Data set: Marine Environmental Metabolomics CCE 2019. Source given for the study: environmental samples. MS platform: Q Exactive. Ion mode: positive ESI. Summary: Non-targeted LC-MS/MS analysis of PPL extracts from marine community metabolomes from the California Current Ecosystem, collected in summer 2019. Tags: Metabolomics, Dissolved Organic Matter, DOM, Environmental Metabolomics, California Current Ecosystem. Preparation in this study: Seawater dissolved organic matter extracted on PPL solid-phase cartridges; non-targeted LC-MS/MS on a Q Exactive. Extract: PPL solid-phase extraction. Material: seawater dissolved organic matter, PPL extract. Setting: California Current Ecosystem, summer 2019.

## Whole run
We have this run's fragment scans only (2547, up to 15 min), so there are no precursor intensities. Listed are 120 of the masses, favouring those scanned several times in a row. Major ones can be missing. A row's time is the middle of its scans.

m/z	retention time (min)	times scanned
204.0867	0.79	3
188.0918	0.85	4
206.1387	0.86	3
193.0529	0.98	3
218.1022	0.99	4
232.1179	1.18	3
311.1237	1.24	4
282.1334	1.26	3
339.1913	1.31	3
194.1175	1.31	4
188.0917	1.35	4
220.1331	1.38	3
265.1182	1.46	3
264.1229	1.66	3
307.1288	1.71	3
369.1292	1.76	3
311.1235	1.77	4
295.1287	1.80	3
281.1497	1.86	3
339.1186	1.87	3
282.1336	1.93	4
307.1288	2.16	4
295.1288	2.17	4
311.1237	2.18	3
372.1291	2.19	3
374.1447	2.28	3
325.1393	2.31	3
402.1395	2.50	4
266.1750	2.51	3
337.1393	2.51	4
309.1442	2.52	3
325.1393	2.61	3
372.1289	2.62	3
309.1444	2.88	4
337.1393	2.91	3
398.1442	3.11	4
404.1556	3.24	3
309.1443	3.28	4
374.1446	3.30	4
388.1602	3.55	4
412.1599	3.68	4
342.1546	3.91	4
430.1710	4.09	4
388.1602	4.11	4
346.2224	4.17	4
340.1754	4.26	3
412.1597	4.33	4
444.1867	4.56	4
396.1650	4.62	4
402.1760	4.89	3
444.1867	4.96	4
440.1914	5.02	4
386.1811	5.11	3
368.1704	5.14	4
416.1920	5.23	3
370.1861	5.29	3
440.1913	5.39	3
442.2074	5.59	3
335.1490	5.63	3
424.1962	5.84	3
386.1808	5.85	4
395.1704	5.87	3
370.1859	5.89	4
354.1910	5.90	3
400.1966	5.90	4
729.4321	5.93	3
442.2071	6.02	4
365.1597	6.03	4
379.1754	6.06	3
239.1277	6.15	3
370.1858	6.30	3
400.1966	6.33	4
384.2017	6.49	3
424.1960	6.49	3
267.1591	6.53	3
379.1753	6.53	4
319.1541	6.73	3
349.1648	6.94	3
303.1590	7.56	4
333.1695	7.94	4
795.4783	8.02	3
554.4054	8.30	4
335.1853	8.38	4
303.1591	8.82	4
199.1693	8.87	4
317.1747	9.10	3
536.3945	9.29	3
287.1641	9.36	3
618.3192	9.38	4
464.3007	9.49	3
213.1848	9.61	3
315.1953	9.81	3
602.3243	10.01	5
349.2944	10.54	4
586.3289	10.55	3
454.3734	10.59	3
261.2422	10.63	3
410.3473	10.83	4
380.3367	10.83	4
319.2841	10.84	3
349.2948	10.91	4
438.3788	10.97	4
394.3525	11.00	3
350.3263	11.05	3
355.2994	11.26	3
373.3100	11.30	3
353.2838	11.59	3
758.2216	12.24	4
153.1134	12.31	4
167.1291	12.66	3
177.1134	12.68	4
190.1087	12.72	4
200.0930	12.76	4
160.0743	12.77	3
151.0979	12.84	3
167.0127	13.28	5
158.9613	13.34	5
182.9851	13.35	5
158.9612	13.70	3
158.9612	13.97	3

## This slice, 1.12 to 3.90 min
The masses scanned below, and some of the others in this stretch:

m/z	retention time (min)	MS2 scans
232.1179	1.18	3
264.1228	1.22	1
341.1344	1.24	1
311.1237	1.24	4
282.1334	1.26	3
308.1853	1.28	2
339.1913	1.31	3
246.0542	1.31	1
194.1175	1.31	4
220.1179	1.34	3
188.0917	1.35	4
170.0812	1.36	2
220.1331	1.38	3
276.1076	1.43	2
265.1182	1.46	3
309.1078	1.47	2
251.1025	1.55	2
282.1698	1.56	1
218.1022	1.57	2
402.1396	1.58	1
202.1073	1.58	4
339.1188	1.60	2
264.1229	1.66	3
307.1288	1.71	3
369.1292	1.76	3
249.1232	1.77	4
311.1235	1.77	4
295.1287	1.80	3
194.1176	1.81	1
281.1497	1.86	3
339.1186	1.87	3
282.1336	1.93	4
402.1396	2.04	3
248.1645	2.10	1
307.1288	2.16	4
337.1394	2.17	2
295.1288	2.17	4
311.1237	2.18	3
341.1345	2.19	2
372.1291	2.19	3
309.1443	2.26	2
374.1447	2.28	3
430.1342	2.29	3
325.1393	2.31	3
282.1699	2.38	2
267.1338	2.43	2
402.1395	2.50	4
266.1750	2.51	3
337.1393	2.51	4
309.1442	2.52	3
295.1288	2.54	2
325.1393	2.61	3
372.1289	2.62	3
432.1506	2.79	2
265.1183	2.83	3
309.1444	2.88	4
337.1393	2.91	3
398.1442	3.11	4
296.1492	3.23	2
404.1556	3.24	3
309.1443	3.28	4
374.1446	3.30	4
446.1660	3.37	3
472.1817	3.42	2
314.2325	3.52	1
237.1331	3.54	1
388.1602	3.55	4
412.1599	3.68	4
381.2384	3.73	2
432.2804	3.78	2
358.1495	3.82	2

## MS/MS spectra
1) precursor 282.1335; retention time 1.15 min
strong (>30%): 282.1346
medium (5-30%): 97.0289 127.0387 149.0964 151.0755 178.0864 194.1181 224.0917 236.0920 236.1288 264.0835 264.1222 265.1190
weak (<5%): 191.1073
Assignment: Tentatively CC(=O)CC(C)NC(Cc1ccc(O)c(O)c1)C(=O)O or a related isomer (C14H19NO5, [M+H]+). (p = 0.53).
Candidates for C14H19NO5 [M+H]+, with the chance of each: 0.24 CC(=O)CC(C)NC(Cc1ccc(O)c(O)c1)C(=O)O | 0.76 not listed
Fragment ions: 97.0289 C5H5O2+ | 127.0387 C6H7O3+ | 149.0964 C10H13O+ | 151.0755 C9H11O2+ | 178.0864 C10H12NO2+ | 191.1073 C12H15O2+ (C2H5NO3 lost) | 194.1181 C11H16NO2+ (C3H4O3 lost) | 224.0917 C11H14NO4+ (C3H6O lost) | 236.0920 C12H14NO4+ (C2H6O lost) | 236.1288 C13H18NO3+ (CH2O2 lost) | 282.1346 C14H20NO5+ (precursor)

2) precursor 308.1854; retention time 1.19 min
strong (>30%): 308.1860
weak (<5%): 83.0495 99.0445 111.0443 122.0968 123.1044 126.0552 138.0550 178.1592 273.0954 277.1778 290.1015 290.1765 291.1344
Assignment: C17H26NO4+; most likely C17H25NO4 as [M+H]+. No structure assigned. This scan alone may not settle the call. (p = 0.80).
Fragment ions: 83.0495 C5H7O+ | 99.0445 C5H7O2+ | 111.0443 C6H7O2+ | 122.0968 C8H12N+ | 126.0552 C6H8NO2+ | 138.0550 C7H8NO2+ | 178.1592 C12H20N+ | 290.1765 C17H24NO3+ (H2O lost) | 308.1860 C17H26NO4+ (precursor)

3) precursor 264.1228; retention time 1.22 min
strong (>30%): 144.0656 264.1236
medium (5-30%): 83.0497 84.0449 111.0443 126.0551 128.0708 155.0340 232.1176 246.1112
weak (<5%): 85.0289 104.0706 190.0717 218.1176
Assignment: The ion is C14H18NO4+. (p = 1.00).
Fragment ions: 83.0497 C5H7O+ | 84.0449 C4H6NO+ | 85.0289 C4H5O2+ | 104.0706 C4H10NO2+ | 111.0443 C6H7O2+ | 126.0551 C6H8NO2+ | 128.0708 C6H10NO2+ | 144.0656 C6H10NO3+ | 155.0340 C7H7O4+ | 218.1176 C13H16NO2+ (CH2O2 lost) | 264.1236 C14H18NO4+ (precursor)

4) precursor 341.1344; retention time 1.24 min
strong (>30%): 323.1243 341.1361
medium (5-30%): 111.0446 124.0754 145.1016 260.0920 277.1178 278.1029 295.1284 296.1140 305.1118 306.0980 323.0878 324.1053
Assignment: The ion is C15H21N2O7+. (p = 0.99).
Fragment ions: 111.0446 C6H7O2+ | 124.0754 C7H10NO+ | 260.0920 C14H14NO4+ | 278.1029 C14H16NO5+ (CH5NO2 lost) | 296.1140 C14H18NO6+ (CH3NO lost) | 306.0980 C15H16NO6+ (H2O + NH3 lost) | 323.1243 C15H19N2O6+ (H2O lost) | 341.1361 C15H21N2O7+ (precursor)

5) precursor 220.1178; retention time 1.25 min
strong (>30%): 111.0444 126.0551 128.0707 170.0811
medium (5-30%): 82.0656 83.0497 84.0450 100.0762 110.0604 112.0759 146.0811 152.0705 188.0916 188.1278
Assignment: C9H18NO5+; most likely C9H17NO5 as [M+H]+. No structure assigned. (p = 0.99).
Fragment ions: 82.0656 C5H8N+ | 83.0497 C5H7O+ | 84.0450 C4H6NO+ | 100.0762 C5H10NO+ | 110.0604 C6H8NO+ | 111.0444 C6H7O2+ | 112.0759 C6H10NO+ | 126.0551 C6H8NO2+ | 128.0707 C6H10NO2+ (C3H8O3 lost) | 146.0811 C6H12NO3+ (C3H6O2 lost) | 152.0705 C8H10NO2+ | 170.0811 C8H12NO3+ | 188.0916 C8H14NO4+ (CH4O lost)

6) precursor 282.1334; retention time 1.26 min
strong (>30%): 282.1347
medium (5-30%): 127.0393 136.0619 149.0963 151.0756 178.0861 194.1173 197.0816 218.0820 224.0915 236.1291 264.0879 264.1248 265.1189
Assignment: C14H20NO5+; most likely C14H19NO5 as [M+H]+. No structure assigned. (p = 0.93).
Candidates for C14H19NO5 [M+H]+, with the chance of each: 0.16 CC(=O)CC(C)NC(Cc1ccc(O)c(O)c1)C(=O)O | 0.84 not listed
Fragment ions: 127.0393 C6H7O3+ | 149.0963 C10H13O+ | 151.0756 C9H11O2+ | 178.0861 C10H12NO2+ | 194.1173 C11H16NO2+ (C3H4O3 lost) | 197.0816 C10H13O4+ (C4H7NO lost) | 218.0820 C12H12NO3+ | 224.0915 C11H14NO4+ (C3H6O lost) | 236.1291 C13H18NO3+ (CH2O2 lost) | 282.1347 C14H20NO5+ (precursor)

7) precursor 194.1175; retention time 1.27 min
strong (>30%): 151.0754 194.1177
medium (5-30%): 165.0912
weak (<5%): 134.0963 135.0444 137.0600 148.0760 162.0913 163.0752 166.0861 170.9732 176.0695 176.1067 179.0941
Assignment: C11H16NO2+; most likely C11H15NO2 as [M+H]+. No structure assigned. (p = 0.95). Likely class: Tetrahydroisoquinolines.
Candidates for C11H15NO2 [M+H]+, with the chance of each: 0.22 7-methoxy-2-methyl-3,4-dihydro-1H-isoquinolin-6-ol, COc1cc2c(cc1O)CCN(C)C2 | 0.15 Corypalline, COc1cc2c(cc1O)CN(C)CC2 | 0.06 5-methoxy-2-methyl-3,4-dihydro-1H-isoquinolin-7-ol, COc1cc(O)cc2c1CCN(C)C2 | 0.04 n-methylsalsolinol, CC1c2cc(O)c(O)cc2CCN1C | 0.53 not listed
Fragment ions: 134.0963 C9H12N+ (C2H4O2 lost) | 135.0444 C8H7O2+ (C3H9N lost) | 137.0600 C8H9O2+ (C3H7N lost) | 148.0760 C9H10NO+ (C2H6O lost) | 151.0754 C9H11O2+ (C2H5N lost) | 162.0913 C10H12NO+ (CH4O lost) | 163.0752 C10H11O2+ (CH5N lost) | 165.0912 C10H13O2+ (CH3N lost) | 166.0861 C9H12NO2+ (C2H4 lost) | 176.1067 C11H14NO+ (H2O lost) | 194.1177 C11H16NO2+ (precursor)

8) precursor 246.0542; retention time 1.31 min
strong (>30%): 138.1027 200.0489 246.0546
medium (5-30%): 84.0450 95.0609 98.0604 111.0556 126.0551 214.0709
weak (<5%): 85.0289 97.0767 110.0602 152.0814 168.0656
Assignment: Best ion formula, uncertain: C8H12N3O4S+. (p = 0.89).
Fragment ions: 84.0450 C4H6NO+ | 85.0289 C4H5O2+ | 95.0609 C5H7N2+ | 97.0767 C5H9N2+ | 98.0604 C5H8NO+ | 110.0602 C6H8NO+ | 111.0556 C5H7N2O+ | 126.0551 C6H8NO2+ | 138.1027 C7H12N3+ | 152.0814 C7H10N3O+ (CH2O3S lost) | 168.0656 C8H10NO3+ (H2N2OS lost) | 200.0489 C7H10N3O2S+ (CH2O2 lost) | 246.0546 C8H12N3O4S+ (precursor)

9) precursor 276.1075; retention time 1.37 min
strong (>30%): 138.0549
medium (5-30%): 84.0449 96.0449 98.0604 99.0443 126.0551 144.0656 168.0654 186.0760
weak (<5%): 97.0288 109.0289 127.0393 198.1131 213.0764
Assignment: The ion is C11H18NO7+. (p = 1.00). Likely class: Organooxygen compounds.
Fragment ions: 84.0449 C4H6NO+ | 96.0449 C5H6NO+ | 98.0604 C5H8NO+ | 99.0443 C5H7O2+ | 109.0289 C6H5O2+ | 126.0551 C6H8NO2+ | 138.0549 C7H8NO2+ | 144.0656 C6H10NO3+ | 168.0654 C8H10NO3+ | 186.0760 C8H12NO4+ (C3H6O3 lost) | 198.1131 C10H16NO3+ (CH2O4 lost)

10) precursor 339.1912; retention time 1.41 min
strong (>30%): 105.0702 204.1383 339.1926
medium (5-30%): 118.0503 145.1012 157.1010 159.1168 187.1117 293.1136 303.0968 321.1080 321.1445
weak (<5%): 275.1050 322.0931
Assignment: Formula C17H26N2O5 ([M+H]+), rings plus double bonds: 6. No structure assigned.
Fragment ions: 105.0702 C8H9+ | 118.0503 C4H8NO3+ | 157.1010 C12H13+ | 159.1168 C12H15+ | 187.1117 C13H15O+ | 204.1383 C13H18NO+ | 339.1926 C17H27N2O5+ (precursor)

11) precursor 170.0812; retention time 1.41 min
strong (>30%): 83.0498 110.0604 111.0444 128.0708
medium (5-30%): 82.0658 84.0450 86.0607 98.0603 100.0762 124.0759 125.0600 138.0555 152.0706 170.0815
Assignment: The ion is C8H12NO3+. (p = 1.00).
Fragment ions: 82.0658 C5H8N+ (C3H4O3 lost) | 83.0498 C5H7O+ (C3H5NO2 lost) | 84.0450 C4H6NO+ (C4H6O2 lost) | 86.0607 C4H8NO+ (C4H4O2 lost) | 98.0603 C5H8NO+ (C3H4O2 lost) | 100.0762 C5H10NO+ (C3H2O2 lost) | 110.0604 C6H8NO+ (C2H4O2 lost) | 111.0444 C6H7O2+ (C2H5NO lost) | 124.0759 C7H10NO+ (CH2O2 lost) | 125.0600 C7H9O2+ (CH3NO lost) | 128.0708 C6H10NO2+ (C2H2O lost) | 138.0555 C7H8NO2+ (CH4O lost) | 152.0706 C8H10NO2+ (H2O lost) | 170.0815 C8H12NO3+ (precursor)

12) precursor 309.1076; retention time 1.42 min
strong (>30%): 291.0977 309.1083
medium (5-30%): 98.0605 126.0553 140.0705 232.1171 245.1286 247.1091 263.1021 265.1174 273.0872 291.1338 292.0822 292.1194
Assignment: The ion is C14H17N2O6+. (p = 1.00).
Fragment ions: 98.0605 C5H8NO+ | 126.0553 C6H8NO2+ | 140.0705 C7H10NO2+ | 247.1091 C13H15N2O3+ (CH2O3 lost) | 273.0872 C14H13N2O4+ (2 H2O lost) | 291.0977 C14H15N2O5+ (H2O lost) | 292.0822 C14H14NO6+ (NH3 lost) | 309.1083 C14H17N2O6+ (precursor)

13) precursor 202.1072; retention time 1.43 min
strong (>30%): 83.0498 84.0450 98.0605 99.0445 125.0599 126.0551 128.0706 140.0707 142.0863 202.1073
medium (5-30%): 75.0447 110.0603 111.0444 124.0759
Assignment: The ion is C9H16NO4+. (p = 1.00).
Fragment ions: 75.0447 C3H7O2+ | 83.0498 C5H7O+ | 84.0450 C4H6NO+ | 98.0605 C5H8NO+ | 99.0445 C5H7O2+ | 110.0603 C6H8NO+ (C3H8O3 lost) | 111.0444 C6H7O2+ (C3H9NO2 lost) | 124.0759 C7H10NO+ (C2H6O3 lost) | 125.0599 C7H9O2+ (C2H7NO2 lost) | 126.0551 C6H8NO2+ (C3H8O2 lost) | 128.0706 C6H10NO2+ (C3H6O2 lost) | 140.0707 C7H10NO2+ (C2H6O2 lost) | 142.0863 C7H12NO2+ (C2H4O2 lost) | 202.1073 C9H16NO4+ (precursor)

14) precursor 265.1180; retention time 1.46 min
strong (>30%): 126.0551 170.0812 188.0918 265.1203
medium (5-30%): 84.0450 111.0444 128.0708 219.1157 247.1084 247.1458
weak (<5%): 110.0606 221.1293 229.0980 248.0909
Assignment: The ion is C13H17N2O4+. (p = 0.96).
Fragment ions: 84.0450 C4H6NO+ | 111.0444 C6H7O2+ | 126.0551 C6H8NO2+ | 128.0708 C6H10NO2+ | 170.0812 C8H12NO3+ (C5H5NO lost) | 188.0918 C8H14NO4+ (C5H3N lost) | 221.1293 C12H17N2O2+ (CO2 lost) | 247.1084 C13H15N2O3+ (H2O lost) | 265.1203 C13H17N2O4+ (precursor)

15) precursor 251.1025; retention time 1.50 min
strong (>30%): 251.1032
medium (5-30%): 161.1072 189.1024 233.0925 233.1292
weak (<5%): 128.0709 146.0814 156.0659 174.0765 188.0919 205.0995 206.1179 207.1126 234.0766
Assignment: The ion is C12H15N2O4+. (p = 0.99).
Fragment ions: 128.0709 C6H10NO2+ | 146.0814 C6H12NO3+ | 156.0659 C7H10NO3+ (C5H5NO lost) | 161.1072 C10H13N2+ (C2H2O4 lost) | 174.0765 C7H12NO4+ (C5H3N lost) | 189.1024 C11H13N2O+ (CH2O3 lost) | 207.1126 C11H15N2O2+ (CO2 lost) | 233.0925 C12H13N2O3+ (H2O lost) | 234.0766 C12H12NO4+ (NH3 lost) | 251.1032 C12H15N2O4+ (precursor)

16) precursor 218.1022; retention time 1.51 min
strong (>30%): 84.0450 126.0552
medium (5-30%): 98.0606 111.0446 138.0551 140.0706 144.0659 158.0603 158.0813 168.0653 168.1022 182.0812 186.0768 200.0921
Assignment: The ion is C9H16NO5+. (p = 1.00).
Fragment ions: 84.0450 C4H6NO+ | 98.0606 C5H8NO+ | 111.0446 C6H7O2+ | 126.0552 C6H8NO2+ (C3H8O3 lost) | 138.0551 C7H8NO2+ | 140.0706 C7H10NO2+ (C2H6O3 lost) | 144.0659 C6H10NO3+ (C3H6O2 lost) | 158.0813 C7H12NO3+ (C2H4O2 lost) | 168.0653 C8H10NO3+ | 182.0812 C9H12NO3+ (2 H2O lost) | 186.0768 C8H12NO4+ (CH4O lost) | 200.0921 C9H14NO4+ (H2O lost)

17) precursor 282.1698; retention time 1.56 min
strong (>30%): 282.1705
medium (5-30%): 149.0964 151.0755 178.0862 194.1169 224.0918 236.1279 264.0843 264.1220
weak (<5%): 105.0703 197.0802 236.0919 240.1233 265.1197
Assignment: The ion is C15H24NO4+. (p = 1.00).
Fragment ions: 105.0703 C8H9+ | 149.0964 C10H13O+ | 151.0755 C9H11O2+ | 178.0862 C10H12NO2+ | 224.0918 C11H14NO4+ (C4H10 lost) | 236.1279 C13H18NO3+ (C2H6O lost) | 240.1233 C12H18NO4+ (C3H6 lost) | 282.1705 C15H24NO4+ (precursor)

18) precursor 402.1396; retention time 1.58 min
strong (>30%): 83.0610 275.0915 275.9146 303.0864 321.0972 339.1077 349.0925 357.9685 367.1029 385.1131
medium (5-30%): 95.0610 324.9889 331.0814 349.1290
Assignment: C17H24NO10+; most likely C17H20O10 as [M+NH4]+. No structure assigned. (p = 0.94).
Fragment ions: 275.0915 C15H15O5+ | 303.0864 C16H15O6+ | 321.0972 C16H17O7+ | 331.0814 C17H15O7+ | 339.1077 C16H19O8+ (CH5NO2 lost) | 349.0925 C17H17O8+ (2 H2O + NH3 lost) | 367.1029 C17H19O9+ (H2O + NH3 lost) | 385.1131 C17H21O10+ (NH3 lost)

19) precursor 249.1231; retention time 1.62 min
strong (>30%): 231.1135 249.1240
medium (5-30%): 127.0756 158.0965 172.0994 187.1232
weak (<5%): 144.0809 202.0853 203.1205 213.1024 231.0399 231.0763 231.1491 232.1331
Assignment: The ion is C13H17N2O3+. (p = 1.00).
Fragment ions: 127.0756 C7H11O2+ | 144.0809 C10H10N+ | 158.0965 C11H12N+ (C2H5NO3 lost) | 172.0994 C11H12N2+• | 187.1232 C12H15N2+ (CH2O3 lost) | 213.1024 C13H13N2O+ (2 H2O lost) | 231.1135 C13H15N2O2+ (H2O lost) | 249.1240 C13H17N2O3+ (precursor)

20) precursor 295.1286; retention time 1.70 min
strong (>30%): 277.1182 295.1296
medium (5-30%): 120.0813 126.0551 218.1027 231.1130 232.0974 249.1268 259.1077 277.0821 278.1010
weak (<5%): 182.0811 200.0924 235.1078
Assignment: The ion is C14H19N2O5+. (p = 1.00).
Fragment ions: 120.0813 C8H10N+ | 126.0551 C6H8NO2+ | 182.0811 C9H12NO3+ | 200.0924 C9H14NO4+ (C5H5NO lost) | 218.1027 C9H16NO5+ (C5H3N lost) | 231.1130 C13H15N2O2+ (CH2O2 + H2O lost) | 232.0974 C13H14NO3+ (CH5NO2 lost) | 235.1078 C12H15N2O3+ (C2H4O2 lost) | 259.1077 C14H15N2O3+ (2 H2O lost) | 277.1182 C14H17N2O4+ (H2O lost) | 295.1296 C14H19N2O5+ (precursor)

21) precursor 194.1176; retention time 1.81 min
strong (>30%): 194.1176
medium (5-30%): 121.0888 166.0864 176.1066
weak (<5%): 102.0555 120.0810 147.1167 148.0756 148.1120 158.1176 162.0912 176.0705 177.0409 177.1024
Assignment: The ion is C11H16NO2+. (p = 1.00).
Fragment ions: 102.0555 C4H8NO2+ (C7H8 lost) | 120.0810 C8H10N+ (C3H6O2 lost) | 148.0756 C9H10NO+ (C2H6O lost) | 148.1120 C10H14N+ (CH2O2 lost) | 162.0912 C10H12NO+ (CH4O lost) | 166.0864 C9H12NO2+ (C2H4 lost) | 176.1066 C11H14NO+ (H2O lost) | 194.1176 C11H16NO2+ (precursor)

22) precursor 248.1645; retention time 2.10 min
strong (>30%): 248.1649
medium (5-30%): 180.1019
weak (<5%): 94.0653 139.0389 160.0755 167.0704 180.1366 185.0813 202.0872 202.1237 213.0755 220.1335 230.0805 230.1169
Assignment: The ion is C15H22NO2+. (p = 0.91).
Fragment ions: 94.0653 C6H8N+ | 160.0755 C10H10NO+ (C5H12O lost) | 180.1019 C10H14NO2+ (C5H8 lost) | 202.1237 C13H16NO+ (C2H6O lost) | 220.1335 C13H18NO2+ (C2H4 lost) | 248.1649 C15H22NO2+ (precursor)

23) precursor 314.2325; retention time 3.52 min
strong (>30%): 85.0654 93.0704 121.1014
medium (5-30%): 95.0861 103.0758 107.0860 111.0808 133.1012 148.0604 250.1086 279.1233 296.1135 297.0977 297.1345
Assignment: The ion is C17H32NO4+. (p = 0.99).
Fragment ions: 85.0654 C5H9O+ | 93.0704 C7H9+ | 95.0861 C7H11+ | 103.0758 C5H11O2+ | 107.0860 C8H11+ | 111.0808 C7H11O+

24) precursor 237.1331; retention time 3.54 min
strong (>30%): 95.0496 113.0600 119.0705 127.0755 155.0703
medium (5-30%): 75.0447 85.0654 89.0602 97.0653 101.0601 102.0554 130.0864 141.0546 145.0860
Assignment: C10H21O6+; most likely C10H20O6 as [M+H]+. No structure assigned. (p = 0.99).
Fragment ions: 75.0447 C3H7O2+ | 85.0654 C5H9O+ | 89.0602 C4H9O2+ | 95.0496 C6H7O+ | 97.0653 C6H9O+ | 101.0601 C5H9O2+ | 113.0600 C6H9O2+ | 119.0705 C5H11O3+ | 127.0755 C7H11O2+ | 141.0546 C7H9O3+ | 155.0703 C8H11O3+

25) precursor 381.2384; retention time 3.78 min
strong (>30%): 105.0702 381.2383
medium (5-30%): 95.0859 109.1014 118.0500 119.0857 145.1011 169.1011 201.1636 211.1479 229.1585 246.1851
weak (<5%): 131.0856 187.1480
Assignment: Best ion formula, uncertain: C20H33N2O5+. This ion alone may not settle the call. (p = 0.77).
Fragment ions: 95.0859 C7H11+ | 105.0702 C8H9+ | 109.1014 C8H13+ | 118.0500 C4H8NO3+ | 119.0857 C9H11+ | 131.0856 C10H11+ | 169.1011 C13H13+ | 187.1480 C14H19+ | 201.1636 C15H21+ | 229.1585 C16H21O+ | 246.1851 C16H24NO+ | 381.2383 C20H33N2O5+ (precursor)

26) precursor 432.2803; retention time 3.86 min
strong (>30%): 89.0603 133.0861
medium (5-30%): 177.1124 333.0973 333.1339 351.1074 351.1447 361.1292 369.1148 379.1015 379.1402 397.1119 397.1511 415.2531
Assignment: Best ion formula, uncertain: C18H42NO10+. (p = 0.81).
Fragment ions: 89.0603 C4H9O2+ | 177.1124 C8H17O4+

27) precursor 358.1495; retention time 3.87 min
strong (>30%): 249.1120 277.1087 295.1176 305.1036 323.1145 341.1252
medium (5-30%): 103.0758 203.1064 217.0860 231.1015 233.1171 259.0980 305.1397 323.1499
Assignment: C16H24NO8+; most likely C16H20O8 as [M+NH4]+. No structure assigned. (p = 0.97).
Fragment ions: 103.0758 C5H11O2+ | 203.1064 C13H15O2+ | 217.0860 C13H13O3+ | 231.1015 C14H15O3+ | 233.1171 C14H17O3+ | 249.1120 C14H17O4+ | 259.0980 C15H15O4+ | 277.1087 C15H17O5+ | 295.1176 C15H19O6+ (CH5NO2 lost) | 305.1036 C16H17O6+ (2 H2O + NH3 lost)

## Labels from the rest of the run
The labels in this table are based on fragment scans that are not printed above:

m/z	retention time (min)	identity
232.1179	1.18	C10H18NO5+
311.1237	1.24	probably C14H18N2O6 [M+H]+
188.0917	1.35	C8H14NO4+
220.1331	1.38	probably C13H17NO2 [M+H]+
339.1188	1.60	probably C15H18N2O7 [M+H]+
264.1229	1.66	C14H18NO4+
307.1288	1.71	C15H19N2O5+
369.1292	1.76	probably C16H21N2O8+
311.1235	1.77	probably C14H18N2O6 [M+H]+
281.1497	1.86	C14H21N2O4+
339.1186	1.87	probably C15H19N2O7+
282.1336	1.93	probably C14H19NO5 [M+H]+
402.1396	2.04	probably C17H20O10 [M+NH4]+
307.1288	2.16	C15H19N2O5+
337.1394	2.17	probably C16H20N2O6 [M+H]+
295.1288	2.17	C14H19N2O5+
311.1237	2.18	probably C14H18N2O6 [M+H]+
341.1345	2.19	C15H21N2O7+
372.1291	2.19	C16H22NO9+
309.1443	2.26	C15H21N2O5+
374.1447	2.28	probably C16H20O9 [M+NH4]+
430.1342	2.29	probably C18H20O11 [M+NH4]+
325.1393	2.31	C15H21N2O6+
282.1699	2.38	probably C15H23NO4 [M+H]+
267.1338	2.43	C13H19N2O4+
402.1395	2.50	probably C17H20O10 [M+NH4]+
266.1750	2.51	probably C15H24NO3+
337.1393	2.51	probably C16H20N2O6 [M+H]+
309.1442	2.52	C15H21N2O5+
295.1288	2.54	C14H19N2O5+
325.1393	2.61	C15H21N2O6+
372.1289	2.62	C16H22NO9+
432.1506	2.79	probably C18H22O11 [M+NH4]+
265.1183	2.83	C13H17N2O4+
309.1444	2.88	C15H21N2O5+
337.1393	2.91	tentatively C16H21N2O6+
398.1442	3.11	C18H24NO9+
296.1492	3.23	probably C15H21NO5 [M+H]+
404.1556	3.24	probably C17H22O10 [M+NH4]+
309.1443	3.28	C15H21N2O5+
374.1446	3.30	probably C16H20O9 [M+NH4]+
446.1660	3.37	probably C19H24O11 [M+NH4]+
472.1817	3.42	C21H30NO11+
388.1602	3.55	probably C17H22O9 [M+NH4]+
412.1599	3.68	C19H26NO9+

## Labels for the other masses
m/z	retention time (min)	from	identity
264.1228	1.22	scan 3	C14H18NO4+
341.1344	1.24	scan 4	C15H21N2O7+
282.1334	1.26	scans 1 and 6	tentatively CC(=O)CC(C)NC(Cc1ccc(O)c(O)c1)C(=O)O or an isomer, C14H19NO5 [M+H]+
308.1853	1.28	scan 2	probably C17H25NO4 [M+H]+
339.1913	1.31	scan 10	probably C17H26N2O5 [M+H]+
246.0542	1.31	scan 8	tentatively C8H12N3O4S+
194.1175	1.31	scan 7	probably C11H15NO2 [M+H]+
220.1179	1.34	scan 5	probably C9H17NO5 [M+H]+
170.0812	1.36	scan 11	C8H12NO3+
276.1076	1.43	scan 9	C11H18NO7+
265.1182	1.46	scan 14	C13H17N2O4+
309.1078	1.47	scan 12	C14H17N2O6+
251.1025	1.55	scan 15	C12H15N2O4+
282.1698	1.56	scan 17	C15H24NO4+
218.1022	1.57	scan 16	C9H16NO5+
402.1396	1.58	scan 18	probably C17H20O10 [M+NH4]+
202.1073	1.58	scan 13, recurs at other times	C9H16NO4+ (perhaps background, or a peak's tail)
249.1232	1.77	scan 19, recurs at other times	C13H17N2O3+ (perhaps background, or a peak's tail)
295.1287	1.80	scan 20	C14H19N2O5+
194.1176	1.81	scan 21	C11H16NO2+
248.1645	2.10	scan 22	C15H22NO2+
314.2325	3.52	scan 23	C17H32NO4+
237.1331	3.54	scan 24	probably C10H20O6 [M+H]+
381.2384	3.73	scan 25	tentatively C20H33N2O5+
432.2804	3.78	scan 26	tentatively C18H42NO10+, in a PEG-type series, so probably a contaminant
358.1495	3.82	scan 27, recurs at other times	probably C16H20O8 [M+NH4]+ (perhaps background, or a peak's tail)